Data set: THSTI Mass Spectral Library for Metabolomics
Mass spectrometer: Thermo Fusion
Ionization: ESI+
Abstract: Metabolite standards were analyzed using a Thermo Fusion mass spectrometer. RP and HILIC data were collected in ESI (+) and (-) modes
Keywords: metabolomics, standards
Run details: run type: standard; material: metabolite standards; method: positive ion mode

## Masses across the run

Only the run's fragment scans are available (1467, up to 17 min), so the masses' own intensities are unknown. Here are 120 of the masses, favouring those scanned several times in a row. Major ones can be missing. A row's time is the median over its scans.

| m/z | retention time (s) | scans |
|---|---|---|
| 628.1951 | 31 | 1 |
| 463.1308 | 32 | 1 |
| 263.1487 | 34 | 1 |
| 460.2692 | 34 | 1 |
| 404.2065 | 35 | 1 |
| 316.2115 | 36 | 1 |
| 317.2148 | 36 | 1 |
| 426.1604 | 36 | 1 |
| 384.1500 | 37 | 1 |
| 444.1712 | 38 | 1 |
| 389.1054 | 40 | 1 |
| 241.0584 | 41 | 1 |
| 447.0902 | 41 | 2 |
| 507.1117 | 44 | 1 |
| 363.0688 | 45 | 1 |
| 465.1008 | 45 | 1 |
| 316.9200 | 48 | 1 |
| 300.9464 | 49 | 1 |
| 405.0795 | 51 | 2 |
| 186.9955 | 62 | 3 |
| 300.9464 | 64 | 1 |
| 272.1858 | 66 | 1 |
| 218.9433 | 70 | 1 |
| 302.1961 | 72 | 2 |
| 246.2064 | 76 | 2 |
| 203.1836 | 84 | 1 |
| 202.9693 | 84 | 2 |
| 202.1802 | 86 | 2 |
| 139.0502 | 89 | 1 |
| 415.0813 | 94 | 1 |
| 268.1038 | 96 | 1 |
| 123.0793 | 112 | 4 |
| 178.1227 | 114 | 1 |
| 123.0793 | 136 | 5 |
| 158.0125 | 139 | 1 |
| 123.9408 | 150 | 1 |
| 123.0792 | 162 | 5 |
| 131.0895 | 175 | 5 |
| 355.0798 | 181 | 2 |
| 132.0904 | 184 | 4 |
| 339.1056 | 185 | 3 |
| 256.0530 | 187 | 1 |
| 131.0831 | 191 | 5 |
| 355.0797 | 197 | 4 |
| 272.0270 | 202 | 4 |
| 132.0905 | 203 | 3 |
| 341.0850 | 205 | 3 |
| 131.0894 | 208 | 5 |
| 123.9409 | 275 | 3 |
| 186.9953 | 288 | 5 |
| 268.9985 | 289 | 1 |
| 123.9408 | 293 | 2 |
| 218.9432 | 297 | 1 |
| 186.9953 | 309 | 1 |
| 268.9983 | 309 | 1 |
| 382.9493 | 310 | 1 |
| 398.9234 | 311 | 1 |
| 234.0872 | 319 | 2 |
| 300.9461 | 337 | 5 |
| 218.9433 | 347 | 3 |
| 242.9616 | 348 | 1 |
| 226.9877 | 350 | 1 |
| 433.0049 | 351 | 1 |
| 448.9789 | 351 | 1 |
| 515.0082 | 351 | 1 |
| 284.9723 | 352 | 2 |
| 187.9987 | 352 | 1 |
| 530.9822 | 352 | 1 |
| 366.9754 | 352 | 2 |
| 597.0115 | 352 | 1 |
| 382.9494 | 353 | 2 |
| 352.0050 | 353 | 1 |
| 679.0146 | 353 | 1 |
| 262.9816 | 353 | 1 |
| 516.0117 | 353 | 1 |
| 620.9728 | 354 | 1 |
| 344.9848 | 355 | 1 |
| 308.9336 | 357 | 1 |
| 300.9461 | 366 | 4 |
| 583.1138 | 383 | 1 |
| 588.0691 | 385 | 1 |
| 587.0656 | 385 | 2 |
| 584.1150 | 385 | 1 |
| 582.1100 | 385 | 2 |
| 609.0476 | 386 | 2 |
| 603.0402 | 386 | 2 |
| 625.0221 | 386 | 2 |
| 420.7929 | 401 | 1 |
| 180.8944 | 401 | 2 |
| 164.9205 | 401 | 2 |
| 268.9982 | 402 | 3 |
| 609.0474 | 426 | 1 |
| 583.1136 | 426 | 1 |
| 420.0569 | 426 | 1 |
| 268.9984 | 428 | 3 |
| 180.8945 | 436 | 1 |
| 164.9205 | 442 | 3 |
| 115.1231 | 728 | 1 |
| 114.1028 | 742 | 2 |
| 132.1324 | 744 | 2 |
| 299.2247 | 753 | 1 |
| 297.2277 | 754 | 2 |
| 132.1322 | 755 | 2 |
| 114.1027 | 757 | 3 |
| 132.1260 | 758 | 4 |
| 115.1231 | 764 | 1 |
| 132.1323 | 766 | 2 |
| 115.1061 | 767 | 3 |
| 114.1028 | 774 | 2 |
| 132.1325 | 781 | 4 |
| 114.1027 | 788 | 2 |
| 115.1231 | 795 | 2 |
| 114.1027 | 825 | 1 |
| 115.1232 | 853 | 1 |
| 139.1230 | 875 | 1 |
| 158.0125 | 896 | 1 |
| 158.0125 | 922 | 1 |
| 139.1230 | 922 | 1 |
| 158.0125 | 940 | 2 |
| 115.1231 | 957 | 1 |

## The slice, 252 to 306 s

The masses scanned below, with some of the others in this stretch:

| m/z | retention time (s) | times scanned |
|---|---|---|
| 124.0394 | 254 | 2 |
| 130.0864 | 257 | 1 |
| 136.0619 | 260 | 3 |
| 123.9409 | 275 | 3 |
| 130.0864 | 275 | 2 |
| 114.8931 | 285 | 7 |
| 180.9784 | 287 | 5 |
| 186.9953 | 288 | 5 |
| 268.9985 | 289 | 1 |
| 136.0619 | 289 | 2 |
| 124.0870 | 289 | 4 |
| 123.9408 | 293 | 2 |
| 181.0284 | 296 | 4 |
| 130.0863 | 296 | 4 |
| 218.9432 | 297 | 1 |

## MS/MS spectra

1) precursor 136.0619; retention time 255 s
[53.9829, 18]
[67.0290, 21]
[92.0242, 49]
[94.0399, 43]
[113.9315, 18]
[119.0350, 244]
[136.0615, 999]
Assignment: Ion formula C5H6N5+; adduct and structure open. Estimated probability 1.00.
Peaks:
  67.0290 = C3H3N2+ loss of C2H3N3
  92.0242 = C4H2N3+ loss of CH4N2
  94.0399 = C4H4N3+ loss of CH2N2
  119.0350 = C5H3N4+ loss of NH3
  136.0615 = precursor

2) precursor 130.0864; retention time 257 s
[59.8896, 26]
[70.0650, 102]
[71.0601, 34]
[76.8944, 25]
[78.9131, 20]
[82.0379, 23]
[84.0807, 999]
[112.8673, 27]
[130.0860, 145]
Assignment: Ion C6H12NO2+, likely [M+H]+ of C6H11NO2; structure open. Estimated probability 0.95.
Peaks:
  70.0650 = C4H8N+ loss of C2H4O2
  84.0807 = C5H10N+ loss of CH2O2
  130.0860 = precursor
Candidates for C6H11NO2 [M+H]+, with the chance of each:
  Pipecolic acid, O=C(O)C1CCCCN1: 0.24
  cycloleucine, NC1(C(=O)O)CCCC1: 0.04
  N-Methyl-L-proline, CN1CCCC1C(=O)O: 0.04
  something else: 0.68

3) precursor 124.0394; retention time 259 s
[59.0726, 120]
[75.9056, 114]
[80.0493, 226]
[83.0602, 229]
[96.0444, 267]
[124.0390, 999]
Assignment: Ion C6H6NO2+, likely [M+H]+ of C6H5NO2; structure open. Estimated probability 0.98.
Peaks:
  80.0493 = C5H6N+ loss of CO2
  96.0444 = C5H6NO+ loss of CO
  124.0390 = precursor
Candidates for C6H5NO2 [M+H]+, with the chance of each:
  nicotinic acid, O=C(O)c1cccnc1: 0.48
  Isonicotinic acid, O=C(O)c1ccncc1: 0.32
  6-oxa-8-azabicyclo[3.2.1]octa-1,4-dien-7-one, O=c1oc2[nH]c1=CCC=2: 0.03
  something else: 0.17

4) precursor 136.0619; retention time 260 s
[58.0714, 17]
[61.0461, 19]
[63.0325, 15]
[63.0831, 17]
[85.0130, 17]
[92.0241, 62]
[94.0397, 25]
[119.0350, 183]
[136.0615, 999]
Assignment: Ion formula C5H6N5+; adduct and structure open. Estimated probability 1.00.
Peaks:
  92.0241 = C4H2N3+ loss of CH4N2
  94.0397 = C4H4N3+ loss of CH2N2
  119.0350 = C5H3N4+ loss of NH3
  136.0615 = precursor

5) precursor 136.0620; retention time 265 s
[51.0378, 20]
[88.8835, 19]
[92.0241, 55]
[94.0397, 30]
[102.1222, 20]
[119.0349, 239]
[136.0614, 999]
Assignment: Ion formula C5H6N5+; adduct and structure open. Estimated probability 1.00.
Peaks:
  92.0241 = C4H2N3+ loss of CH4N2
  94.0397 = C4H4N3+ loss of CH2N2
  119.0349 = C5H3N4+ loss of NH3
  136.0614 = precursor

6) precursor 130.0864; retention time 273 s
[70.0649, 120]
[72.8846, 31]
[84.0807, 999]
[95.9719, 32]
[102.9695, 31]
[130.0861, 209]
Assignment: Ion C6H12NO2+, likely [M+H]+ of C6H11NO2; structure open. Estimated probability 0.92.
Peaks:
  70.0649 = C4H8N+ loss of C2H4O2
  84.0807 = C5H10N+ loss of CH2O2
  130.0861 = precursor

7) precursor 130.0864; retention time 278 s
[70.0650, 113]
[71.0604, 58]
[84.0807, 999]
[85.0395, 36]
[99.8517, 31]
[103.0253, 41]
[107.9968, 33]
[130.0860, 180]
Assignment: Ion C6H12NO2+, likely [M+H]+ of C6H11NO2; structure open. Estimated probability 0.95.
Peaks:
  70.0650 = C4H8N+ loss of C2H4O2
  84.0807 = C5H10N+ loss of CH2O2
  130.0860 = precursor
Candidates for C6H11NO2 [M+H]+, with the chance of each:
  Pipecolic acid, O=C(O)C1CCCCN1: 0.24
  cycloleucine, NC1(C(=O)O)CCCC1: 0.04
  N-Methyl-L-proline, CN1CCCC1C(=O)O: 0.04
  something else: 0.68

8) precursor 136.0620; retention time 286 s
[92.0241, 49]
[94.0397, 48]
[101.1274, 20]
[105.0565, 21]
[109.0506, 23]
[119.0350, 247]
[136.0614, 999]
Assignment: Ion formula C5H6N5+; adduct and structure open. Estimated probability 1.00.
Peaks:
  92.0241 = C4H2N3+ loss of CH4N2
  94.0397 = C4H4N3+ loss of CH2N2
  109.0506 = C4H5N4+ loss of HCN
  119.0350 = C5H3N4+ loss of NH3
  136.0614 = precursor

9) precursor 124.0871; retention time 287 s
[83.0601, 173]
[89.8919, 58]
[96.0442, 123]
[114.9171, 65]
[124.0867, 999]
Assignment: Ion formula C6H10N3+; adduct and structure open.

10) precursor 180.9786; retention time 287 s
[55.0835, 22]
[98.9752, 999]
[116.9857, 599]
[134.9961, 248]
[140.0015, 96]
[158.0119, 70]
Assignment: Likely inorganic or metal-containing ion. Estimated probability 0.80.

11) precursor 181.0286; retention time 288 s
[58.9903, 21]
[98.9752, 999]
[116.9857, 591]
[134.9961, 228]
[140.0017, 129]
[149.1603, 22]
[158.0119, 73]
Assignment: Reads as calcium adduct ion (CaC6H9N2O2+). Estimated probability 0.89.

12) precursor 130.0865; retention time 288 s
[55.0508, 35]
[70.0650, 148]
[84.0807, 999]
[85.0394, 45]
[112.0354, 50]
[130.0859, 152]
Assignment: Ion C6H12NO2+, likely [M+H]+ of C6H11NO2; structure open. Estimated probability 0.98.
Peaks:
  70.0650 = C4H8N+ loss of C2H4O2
  84.0807 = C5H10N+ loss of CH2O2
  130.0859 = precursor
Candidates for C6H11NO2 [M+H]+, with the chance of each:
  Pipecolic acid, O=C(O)C1CCCCN1: 0.14
  something else: 0.86

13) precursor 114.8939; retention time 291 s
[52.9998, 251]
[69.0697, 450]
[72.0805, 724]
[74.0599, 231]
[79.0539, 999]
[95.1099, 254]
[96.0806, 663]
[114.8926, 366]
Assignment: No annotation.

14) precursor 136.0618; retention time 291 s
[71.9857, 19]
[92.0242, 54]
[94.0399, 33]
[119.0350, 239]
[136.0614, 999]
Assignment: Ion formula C5H6N5+; adduct and structure open. Estimated probability 1.00.
Peaks:
  92.0242 = C4H2N3+ loss of CH4N2
  94.0399 = C4H4N3+ loss of CH2N2
  119.0350 = C5H3N4+ loss of NH3
  136.0614 = precursor

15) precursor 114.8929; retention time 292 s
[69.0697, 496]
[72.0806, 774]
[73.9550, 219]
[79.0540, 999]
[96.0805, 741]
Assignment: Unknown.

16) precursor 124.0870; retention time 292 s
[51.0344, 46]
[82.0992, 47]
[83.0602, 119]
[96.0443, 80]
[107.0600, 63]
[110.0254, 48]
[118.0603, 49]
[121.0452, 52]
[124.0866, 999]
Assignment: Ion formula C6H10N3+; adduct and structure open.

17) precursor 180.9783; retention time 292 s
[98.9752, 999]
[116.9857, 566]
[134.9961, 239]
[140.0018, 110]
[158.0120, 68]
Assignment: Likely inorganic or metal-containing ion. Estimated probability 0.80.

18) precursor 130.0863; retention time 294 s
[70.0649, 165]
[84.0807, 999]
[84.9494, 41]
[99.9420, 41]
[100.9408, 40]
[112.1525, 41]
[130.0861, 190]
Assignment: Ion C6H12NO2+, likely [M+H]+ of C6H11NO2; structure open. Estimated probability 0.93.
Peaks:
  70.0649 = C4H8N+ loss of C2H4O2
  84.0807 = C5H10N+ loss of CH2O2
  130.0861 = precursor

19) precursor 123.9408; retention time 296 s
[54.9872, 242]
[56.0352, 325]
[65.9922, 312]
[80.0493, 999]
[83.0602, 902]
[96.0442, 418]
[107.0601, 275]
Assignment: Unassigned.

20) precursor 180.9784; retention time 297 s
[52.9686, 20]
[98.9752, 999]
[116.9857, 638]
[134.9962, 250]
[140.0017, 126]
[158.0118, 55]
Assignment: Likely inorganic or metal-containing ion. Estimated probability 0.80.

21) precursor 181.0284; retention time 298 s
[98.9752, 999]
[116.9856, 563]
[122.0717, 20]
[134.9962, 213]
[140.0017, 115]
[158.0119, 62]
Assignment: Reads as calcium adduct ion (CaC6H9N2O2+). Estimated probability 0.89.

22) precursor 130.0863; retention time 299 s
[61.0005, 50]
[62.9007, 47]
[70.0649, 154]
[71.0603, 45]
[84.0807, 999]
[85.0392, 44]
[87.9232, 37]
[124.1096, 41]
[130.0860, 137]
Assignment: Ion C6H12NO2+, likely [M+H]+ of C6H11NO2; structure open. Estimated probability 0.97.
Peaks:
  70.0649 = C4H8N+ loss of C2H4O2
  84.0807 = C5H10N+ loss of CH2O2
  130.0860 = precursor

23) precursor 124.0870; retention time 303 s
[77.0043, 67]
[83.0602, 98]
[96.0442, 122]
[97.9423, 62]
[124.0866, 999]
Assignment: Tentative composition C6H10N3+.

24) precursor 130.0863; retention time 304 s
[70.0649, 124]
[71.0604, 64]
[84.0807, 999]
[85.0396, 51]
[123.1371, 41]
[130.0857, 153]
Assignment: Ion C6H12NO2+, likely [M+H]+ of C6H11NO2; structure open. Estimated probability 0.92.
Peaks:
  70.0649 = C4H8N+ loss of C2H4O2
  84.0807 = C5H10N+ loss of CH2O2
  130.0857 = precursor

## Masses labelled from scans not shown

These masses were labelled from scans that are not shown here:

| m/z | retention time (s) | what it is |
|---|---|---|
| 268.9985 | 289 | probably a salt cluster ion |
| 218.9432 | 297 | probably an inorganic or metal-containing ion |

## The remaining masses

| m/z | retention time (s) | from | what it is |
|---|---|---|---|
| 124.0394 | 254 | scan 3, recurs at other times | probably C6H5NO2 [M+H]+ (perhaps background, or a peak's tail) |
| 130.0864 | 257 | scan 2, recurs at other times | probably C6H11NO2 [M+H]+ (perhaps background, or a peak's tail) |
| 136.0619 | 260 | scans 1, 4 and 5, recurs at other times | C5H6N5+ (perhaps background, or a peak's tail) |
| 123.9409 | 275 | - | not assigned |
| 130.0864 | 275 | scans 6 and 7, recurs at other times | probably C6H11NO2 [M+H]+ (perhaps background, or a peak's tail) |
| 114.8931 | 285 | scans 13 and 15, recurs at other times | not assigned (perhaps background, or a peak's tail) |
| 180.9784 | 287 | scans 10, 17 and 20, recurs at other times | probably an inorganic or metal-containing ion (perhaps background, or a peak's tail) |
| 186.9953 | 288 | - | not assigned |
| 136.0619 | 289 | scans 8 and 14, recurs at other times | C5H6N5+ (perhaps background, or a peak's tail) |
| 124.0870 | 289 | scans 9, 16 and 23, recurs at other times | probably C6H10N3+ (perhaps background, or a peak's tail) |
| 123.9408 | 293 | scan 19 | not assigned |
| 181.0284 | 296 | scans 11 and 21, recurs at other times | probably a calcium adduct ion (perhaps background, or a peak's tail) |
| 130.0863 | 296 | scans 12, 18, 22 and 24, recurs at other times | probably C6H11NO2 [M+H]+ (perhaps background, or a peak's tail) |